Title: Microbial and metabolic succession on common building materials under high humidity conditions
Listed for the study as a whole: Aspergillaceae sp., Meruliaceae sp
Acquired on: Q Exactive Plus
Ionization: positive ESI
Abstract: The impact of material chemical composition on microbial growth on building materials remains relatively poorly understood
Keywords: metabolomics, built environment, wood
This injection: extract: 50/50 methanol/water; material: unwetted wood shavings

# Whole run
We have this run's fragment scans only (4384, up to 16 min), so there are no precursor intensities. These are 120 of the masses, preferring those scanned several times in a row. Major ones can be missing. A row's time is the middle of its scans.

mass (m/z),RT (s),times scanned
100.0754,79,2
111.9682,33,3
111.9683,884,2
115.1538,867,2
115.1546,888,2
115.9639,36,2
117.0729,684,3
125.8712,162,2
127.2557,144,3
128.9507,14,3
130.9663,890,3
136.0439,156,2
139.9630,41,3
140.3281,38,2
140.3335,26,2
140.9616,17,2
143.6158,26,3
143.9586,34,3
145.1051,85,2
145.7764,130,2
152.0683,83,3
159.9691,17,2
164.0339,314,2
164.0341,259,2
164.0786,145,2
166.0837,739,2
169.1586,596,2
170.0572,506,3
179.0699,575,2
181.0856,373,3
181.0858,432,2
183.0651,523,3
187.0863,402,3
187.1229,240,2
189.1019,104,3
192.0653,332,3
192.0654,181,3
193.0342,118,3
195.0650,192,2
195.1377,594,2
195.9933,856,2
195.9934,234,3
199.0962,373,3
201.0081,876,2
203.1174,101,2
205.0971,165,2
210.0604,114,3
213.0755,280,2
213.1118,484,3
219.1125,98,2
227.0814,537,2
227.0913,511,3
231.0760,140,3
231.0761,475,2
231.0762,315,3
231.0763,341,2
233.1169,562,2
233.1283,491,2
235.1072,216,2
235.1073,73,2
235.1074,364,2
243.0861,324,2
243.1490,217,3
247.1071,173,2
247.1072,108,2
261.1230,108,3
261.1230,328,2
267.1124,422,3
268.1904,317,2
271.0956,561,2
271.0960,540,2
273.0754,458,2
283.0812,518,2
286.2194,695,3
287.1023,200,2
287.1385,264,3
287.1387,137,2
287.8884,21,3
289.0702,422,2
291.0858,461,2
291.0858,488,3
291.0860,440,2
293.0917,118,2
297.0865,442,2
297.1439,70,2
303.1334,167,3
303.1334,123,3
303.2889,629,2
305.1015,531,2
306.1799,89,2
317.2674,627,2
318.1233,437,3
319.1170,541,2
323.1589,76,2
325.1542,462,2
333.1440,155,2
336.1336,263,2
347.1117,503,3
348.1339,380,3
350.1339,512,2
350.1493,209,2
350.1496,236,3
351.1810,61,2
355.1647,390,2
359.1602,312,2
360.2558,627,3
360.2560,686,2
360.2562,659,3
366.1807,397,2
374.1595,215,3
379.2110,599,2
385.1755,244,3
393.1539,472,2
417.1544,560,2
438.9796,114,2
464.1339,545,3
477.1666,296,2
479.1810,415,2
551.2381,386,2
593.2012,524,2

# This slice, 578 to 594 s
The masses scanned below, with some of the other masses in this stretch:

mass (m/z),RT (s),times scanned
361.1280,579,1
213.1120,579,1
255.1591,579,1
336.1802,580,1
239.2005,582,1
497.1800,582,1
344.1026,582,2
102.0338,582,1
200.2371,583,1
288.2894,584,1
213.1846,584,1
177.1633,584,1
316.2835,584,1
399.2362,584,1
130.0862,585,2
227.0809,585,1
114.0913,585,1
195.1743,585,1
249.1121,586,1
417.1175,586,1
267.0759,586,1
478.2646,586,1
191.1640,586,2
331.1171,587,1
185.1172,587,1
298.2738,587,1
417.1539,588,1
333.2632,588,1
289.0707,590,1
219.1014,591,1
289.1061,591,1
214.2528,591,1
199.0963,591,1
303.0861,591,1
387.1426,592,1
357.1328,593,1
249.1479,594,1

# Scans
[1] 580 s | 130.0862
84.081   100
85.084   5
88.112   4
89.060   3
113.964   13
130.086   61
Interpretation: Likely formula C6H11NO2 ([M+H]+, ion C6H12NO2+). (p = 0.95).
Peak formulas, by exact mass: 84.081 = C5H10N+ loss of CH2O2; 130.086 = C6H12NO2+ precursor

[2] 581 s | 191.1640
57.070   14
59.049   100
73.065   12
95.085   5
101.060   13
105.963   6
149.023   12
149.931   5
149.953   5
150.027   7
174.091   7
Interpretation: Likely formula C10H22O3 ([M+H]+, ion C10H23O3+). (p = 0.93).
Structure candidates for C10H22O3 [M+H]+, most likely first: 1-(1-butoxypropan-2-yloxy)propan-2-ol, CCCCOCC(C)OCC(C)O, p=0.17; 3-(3-butoxypropoxy)propan-1-ol, CCCCOCCCOCCCO (in silico), p=0.03; something else, p=0.80
Peak formulas, by exact mass: 57.070 = C4H9+; 59.049 = C3H7O+; 73.065 = C4H9O+; 95.085 = C7H11+; 101.060 = C5H9O2+

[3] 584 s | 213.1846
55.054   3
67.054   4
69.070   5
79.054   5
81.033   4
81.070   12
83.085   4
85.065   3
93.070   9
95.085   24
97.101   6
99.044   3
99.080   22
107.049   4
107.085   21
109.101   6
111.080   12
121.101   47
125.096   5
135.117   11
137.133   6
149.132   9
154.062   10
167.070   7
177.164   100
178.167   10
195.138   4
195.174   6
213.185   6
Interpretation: Likely formula C13H24O2 ([M+H]+, ion C13H25O2+). (p = 0.86).
Peak formulas, by exact mass: 69.070 = C5H9+; 79.054 = C6H7+; 81.070 = C6H9+; 93.070 = C7H9+; 95.085 = C7H11+; 97.101 = C7H13+; 99.080 = C6H11O+; 107.085 = C8H11+; 109.101 = C8H13+; 111.080 = C7H11O+; 125.096 = C8H13O+ loss of C5H12O; 135.117 = C10H15+; 137.133 = C10H17+ loss of C3H8O2; 149.132 = C11H17+; 177.164 = C13H21+ loss of 2 H2O; 195.174 = C13H23O+ loss of H2O; 213.185 = C13H25O2+ precursor

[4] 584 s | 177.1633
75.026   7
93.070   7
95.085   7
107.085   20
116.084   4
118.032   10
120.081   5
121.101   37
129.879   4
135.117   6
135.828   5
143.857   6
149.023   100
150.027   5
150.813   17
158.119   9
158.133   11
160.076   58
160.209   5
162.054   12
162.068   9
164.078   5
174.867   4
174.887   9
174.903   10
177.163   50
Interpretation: Appears at about the same time as scan 3, and together they fit one molecule, C13H24O2, as [M+H]+ there and [M+H-2H2O]+ here. So this ion is probably C13H21+.

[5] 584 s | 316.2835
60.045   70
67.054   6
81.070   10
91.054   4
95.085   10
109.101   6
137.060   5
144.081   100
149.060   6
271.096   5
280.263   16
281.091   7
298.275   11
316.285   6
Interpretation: Tentative composition C18H38NO3+.

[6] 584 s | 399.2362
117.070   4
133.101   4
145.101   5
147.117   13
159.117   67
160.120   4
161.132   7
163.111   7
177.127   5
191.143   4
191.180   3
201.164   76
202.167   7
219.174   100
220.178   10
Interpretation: Likely formula C21H34O7 ([M+H]+, ion C21H35O7+). (p = 0.72).
Peak formulas, by exact mass: 133.101 = C10H13+; 145.101 = C11H13+; 147.117 = C11H15+; 159.117 = C12H15+; 161.132 = C12H17+; 163.111 = C11H15O+; 177.127 = C12H17O+; 201.164 = C15H21+; 219.174 = C15H23O+

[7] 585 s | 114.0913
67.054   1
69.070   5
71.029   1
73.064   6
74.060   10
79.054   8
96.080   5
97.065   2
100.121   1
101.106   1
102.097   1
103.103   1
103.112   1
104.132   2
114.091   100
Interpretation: Ion formula C6H12NO+; adduct and structure open. (p = 1.00).
Peak formulas, by exact mass: 67.054 = C5H7+ loss of CH5NO; 69.070 = C5H9+ loss of CH3NO; 73.064 = C4H9O+ loss of C2H3N; 74.060 = C3H8NO+ loss of C3H4; 79.054 = C6H7+ loss of H2O + NH3; 96.080 = C6H10N+ loss of H2O; 97.065 = C6H9O+ loss of NH3; 114.091 = C6H12NO+ precursor

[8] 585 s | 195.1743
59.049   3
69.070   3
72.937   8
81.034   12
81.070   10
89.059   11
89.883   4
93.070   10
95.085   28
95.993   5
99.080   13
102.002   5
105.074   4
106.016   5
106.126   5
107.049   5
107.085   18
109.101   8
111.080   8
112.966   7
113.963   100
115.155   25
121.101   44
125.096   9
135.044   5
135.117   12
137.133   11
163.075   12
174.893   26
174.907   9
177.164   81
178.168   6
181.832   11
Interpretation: Comes out with scan 3, and together they fit one molecule, C13H24O2, as [M+H]+ there and [M+H-H2O]+ here. That would make the ion C13H23O+.
Structure candidates for C13H22O [M+H]+, most likely first: Theaspirane, CC1=CCCC(C)(C)C12CCC(C)O2, p=0.09; CC1(C)CCC=C2C(CO)CCCC21, p=0.05; something else, p=0.86
Peak formulas, by exact mass: 81.034 = C5H5O+; 81.070 = C6H9+; 93.070 = C7H9+; 95.085 = C7H11+; 99.080 = C6H11O+ loss of C7H12; 107.085 = C8H11+ loss of C5H12O; 109.101 = C8H13+ loss of C5H10O; 111.080 = C7H11O+ loss of C6H12; 121.101 = C9H13+ loss of C4H10O; 125.096 = C8H13O+ loss of C5H10; 135.117 = C10H15+ loss of C3H8O; 137.133 = C10H17+ loss of C3H6O; 177.164 = C13H21+ loss of H2O

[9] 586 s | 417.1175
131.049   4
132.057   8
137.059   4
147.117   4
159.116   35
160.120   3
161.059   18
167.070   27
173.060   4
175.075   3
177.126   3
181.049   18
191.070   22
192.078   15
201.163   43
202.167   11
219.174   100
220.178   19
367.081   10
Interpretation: Tentative composition C21H21O9+.

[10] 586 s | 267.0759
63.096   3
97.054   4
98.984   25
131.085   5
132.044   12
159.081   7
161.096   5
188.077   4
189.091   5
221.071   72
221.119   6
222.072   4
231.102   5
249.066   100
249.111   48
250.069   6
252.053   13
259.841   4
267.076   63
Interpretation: Likely formula C15H10N2O3 ([M+H]+, ion C15H11N2O3+). (p = 0.77).
Peak formulas, by exact mass: 132.044 = C8H6NO+; 221.071 = C14H9N2O+ loss of CH2O2; 249.066 = C15H9N2O2+ loss of H2O; 252.053 = C14H8N2O3+•; 267.076 = C15H11N2O3+ precursor

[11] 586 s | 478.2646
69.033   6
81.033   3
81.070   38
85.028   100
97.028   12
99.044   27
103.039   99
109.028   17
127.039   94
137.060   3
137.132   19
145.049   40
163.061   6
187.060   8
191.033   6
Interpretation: Tentatively C=CC(C)(CCC=C(C)C)OC1OC(COC(=O)CC(C)(O)CC(=O)O)C(O)C(O)C1O or a related isomer (C22H36O10, [M+NH4]+). (p = 0.51).
Structure candidates for C22H36O10 [M+NH4]+, most likely first: C=CC(C)(CCC=C(C)C)OC1OC(COC(=O)CC(C)(O)CC(=O)O)C(O)C(O)C1O, p=0.37; CC(C)=CCCC(C)=CCOC1OC(COC(=O)CC(C)(O)CC(=O)O)C(O)C(O)C1O (in silico), p=0.03; something else, p=0.60
Peak formulas, by exact mass: 69.033 = C4H5O+; 81.070 = C6H9+; 85.028 = C4H5O2+; 97.028 = C5H5O2+; 99.044 = C5H7O2+; 103.039 = C4H7O3+; 109.028 = C6H5O2+; 127.039 = C6H7O3+; 137.132 = C10H17+; 145.049 = C6H9O4+; 163.061 = C6H11O5+; 187.060 = C8H11O5+; 191.033 = C10H7O4+

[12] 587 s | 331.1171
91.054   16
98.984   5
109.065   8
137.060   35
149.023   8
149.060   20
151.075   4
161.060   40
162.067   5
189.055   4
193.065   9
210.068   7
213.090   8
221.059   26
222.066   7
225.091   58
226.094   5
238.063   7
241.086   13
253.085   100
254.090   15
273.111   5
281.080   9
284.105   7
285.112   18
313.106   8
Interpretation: Likely formula C18H18O6 ([M+H]+, ion C18H19O6+). (p = 0.98).
Structure candidates for C18H18O6 [M+H]+, most likely first: Ficusal, COc1cc(C2Oc3c(OC)cc(C=O)cc3C2CO)ccc1O, p=0.34; COc1cc(O)cc(C2Oc3c(OC)cc(C=O)cc3C2CO)c1, p=0.05; 3,4-bis(4-hydroxy-3-methoxyphenyl)oxolan-2-one, COc1cc(C2COC(=O)C2c2ccc(O)c(OC)c2)ccc1O, p=0.05; something else, p=0.56
Peak formulas, by exact mass: 91.054 = C7H7+; 109.065 = C7H9O+; 137.060 = C8H9O2+; 149.023 = C8H5O3+; 149.060 = C9H9O2+; 151.075 = C9H11O2+; 161.060 = C10H9O2+; 193.065 = C14H9O+; 213.090 = C14H13O2+; 221.059 = C15H9O2+; 225.091 = C15H13O2+; 241.086 = C15H13O3+ loss of C3H6O3; 253.085 = C16H13O3+ loss of C2H6O3; 273.111 = C16H17O4+ loss of C2H2O2; 281.080 = C17H13O4+; 285.112 = C17H17O4+ loss of CH2O2; 313.106 = C18H17O5+ loss of H2O

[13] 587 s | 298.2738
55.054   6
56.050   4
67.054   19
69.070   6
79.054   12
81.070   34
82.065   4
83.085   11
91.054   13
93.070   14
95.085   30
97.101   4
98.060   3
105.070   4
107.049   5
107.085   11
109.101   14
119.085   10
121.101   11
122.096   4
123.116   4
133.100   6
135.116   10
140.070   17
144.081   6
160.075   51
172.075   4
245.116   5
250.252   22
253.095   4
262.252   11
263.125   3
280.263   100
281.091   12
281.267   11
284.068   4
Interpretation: Likely formula C18H35NO2 ([M+H]+, ion C18H36NO2+). (p = 0.83).
Peak formulas, by exact mass: 55.054 = C4H7+; 67.054 = C5H7+; 69.070 = C5H9+; 79.054 = C6H7+; 81.070 = C6H9+; 83.085 = C6H11+; 91.054 = C7H7+; 93.070 = C7H9+; 95.085 = C7H11+; 97.101 = C7H13+; 105.070 = C8H9+; 107.049 = C7H7O+; 107.085 = C8H11+; 109.101 = C8H13+; 119.085 = C9H11+; 121.101 = C9H13+; 122.096 = C8H12N+; 133.100 = C10H13+; 135.116 = C10H15+; 250.252 = C17H32N+ loss of CH4O2; 262.252 = C18H32N+ loss of 2 H2O; 280.263 = C18H34NO+ loss of H2O

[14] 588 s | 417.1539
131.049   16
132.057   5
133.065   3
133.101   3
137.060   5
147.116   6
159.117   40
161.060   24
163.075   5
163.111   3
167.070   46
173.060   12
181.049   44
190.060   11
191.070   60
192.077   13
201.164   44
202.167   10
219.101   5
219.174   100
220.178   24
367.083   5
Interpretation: Tentative composition C22H25O8+. (p = 0.59).
Peak formulas, by exact mass: 131.049 = C9H7O+; 137.060 = C8H9O2+; 147.116 = C11H15+; 159.117 = C12H15+; 161.060 = C10H9O2+; 163.075 = C10H11O2+; 167.070 = C9H11O3+; 173.060 = C11H9O2+; 181.049 = C9H9O4+; 191.070 = C11H11O3+; 192.077 = C11H12O3+•; 201.164 = C15H21+; 219.101 = C13H15O3+

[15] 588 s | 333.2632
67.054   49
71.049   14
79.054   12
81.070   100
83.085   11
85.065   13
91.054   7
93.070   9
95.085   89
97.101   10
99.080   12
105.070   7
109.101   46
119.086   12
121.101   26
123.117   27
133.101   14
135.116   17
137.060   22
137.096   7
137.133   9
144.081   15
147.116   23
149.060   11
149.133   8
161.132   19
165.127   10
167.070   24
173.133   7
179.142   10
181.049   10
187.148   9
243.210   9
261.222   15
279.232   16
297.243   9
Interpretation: Likely formula C18H36O5 ([M+H]+, ion C18H37O5+). (p = 0.95).
Peak formulas, by exact mass: 67.054 = C5H7+; 71.049 = C4H7O+; 79.054 = C6H7+; 81.070 = C6H9+; 83.085 = C6H11+; 85.065 = C5H9O+; 91.054 = C7H7+; 93.070 = C7H9+; 95.085 = C7H11+; 97.101 = C7H13+; 99.080 = C6H11O+; 105.070 = C8H9+; 109.101 = C8H13+; 119.086 = C9H11+; 121.101 = C9H13+; 123.117 = C9H15+; 133.101 = C10H13+; 135.116 = C10H15+; 137.060 = C8H9O2+; 137.096 = C9H13O+; 137.133 = C10H17+; 147.116 = C11H15+; 149.133 = C11H17+; 161.132 = C12H17+; 165.127 = C11H17O+; 173.133 = C13H17+; 179.142 = C12H19O+; 243.210 = C18H27+; 261.222 = C18H29O+; 279.232 = C18H31O2+ loss of 3 H2O; 297.243 = C18H33O3+ loss of 2 H2O

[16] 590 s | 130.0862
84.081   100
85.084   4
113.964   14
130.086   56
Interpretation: Likely formula C6H11NO2 ([M+H]+, ion C6H12NO2+). (p = 0.94).
Peak formulas, by exact mass: 84.081 = C5H10N+ loss of CH2O2; 130.086 = C6H12NO2+ precursor

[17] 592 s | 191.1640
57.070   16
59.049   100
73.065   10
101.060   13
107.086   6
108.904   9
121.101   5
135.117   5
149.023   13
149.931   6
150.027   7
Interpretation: Likely formula C10H22O3 ([M+H]+, ion C10H23O3+). (p = 0.95).
Structure candidates for C10H22O3 [M+H]+, most likely first: 1-(1-butoxypropan-2-yloxy)propan-2-ol, CCCCOCC(C)OCC(C)O, p=0.17; 3-(3-butoxypropoxy)propan-1-ol, CCCCOCCCOCCCO (in silico), p=0.03; something else, p=0.80
Peak formulas, by exact mass: 57.070 = C4H9+; 59.049 = C3H7O+; 73.065 = C4H9O+; 101.060 = C5H9O2+; 107.086 = C8H11+; 121.101 = C9H13+

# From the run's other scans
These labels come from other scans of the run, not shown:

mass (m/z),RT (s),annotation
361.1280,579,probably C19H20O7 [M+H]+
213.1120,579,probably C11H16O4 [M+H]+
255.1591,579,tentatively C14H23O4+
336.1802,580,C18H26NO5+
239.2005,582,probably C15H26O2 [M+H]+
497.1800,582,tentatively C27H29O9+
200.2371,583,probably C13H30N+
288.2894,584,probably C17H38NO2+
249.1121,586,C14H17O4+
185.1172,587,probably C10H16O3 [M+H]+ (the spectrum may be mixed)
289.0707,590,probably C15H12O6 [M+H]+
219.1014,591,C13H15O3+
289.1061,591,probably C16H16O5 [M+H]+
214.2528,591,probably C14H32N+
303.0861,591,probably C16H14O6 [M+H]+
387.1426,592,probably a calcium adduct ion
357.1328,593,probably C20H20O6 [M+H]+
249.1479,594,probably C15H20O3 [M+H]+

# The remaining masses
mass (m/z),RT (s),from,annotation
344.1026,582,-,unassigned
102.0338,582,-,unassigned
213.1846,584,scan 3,probably C13H24O2 [M+H]+
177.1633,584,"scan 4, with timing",probably [M+H-2H2O]+ of the molecule that gives 213.1846 (C13H24O2)
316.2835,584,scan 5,tentatively C18H38NO3+
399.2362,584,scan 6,probably C21H34O7 [M+H]+
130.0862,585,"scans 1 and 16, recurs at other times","probably C6H11NO2 [M+H]+ (perhaps background, or a peak's tail)"
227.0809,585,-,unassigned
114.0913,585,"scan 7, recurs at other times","C6H12NO+ (perhaps background, or a peak's tail)"
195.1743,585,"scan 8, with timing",probably [M+H-H2O]+ of the molecule that gives 213.1846 (C13H24O2)
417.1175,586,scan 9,tentatively C21H21O9+
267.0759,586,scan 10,probably C15H10N2O3 [M+H]+
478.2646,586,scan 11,"tentatively C=CC(C)(CCC=C(C)C)OC1OC(COC(=O)CC(C)(O)CC(=O)O)C(O)C(O)C1O or an isomer, C22H36O10 [M+NH4]+"
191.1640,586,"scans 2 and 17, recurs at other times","probably C10H22O3 [M+H]+ (perhaps background, or a peak's tail)"
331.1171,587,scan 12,probably C18H18O6 [M+H]+
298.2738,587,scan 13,probably C18H35NO2 [M+H]+
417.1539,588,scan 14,tentatively C22H25O8+
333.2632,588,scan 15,probably C18H36O5 [M+H]+
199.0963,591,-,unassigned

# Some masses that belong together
- At 584 s, 3 masses probably come from one molecule, C13H24O2: 213.1846 [M+H]+, 195.1743 [M+H-H2O]+ and 177.1633 [M+H-2H2O]+.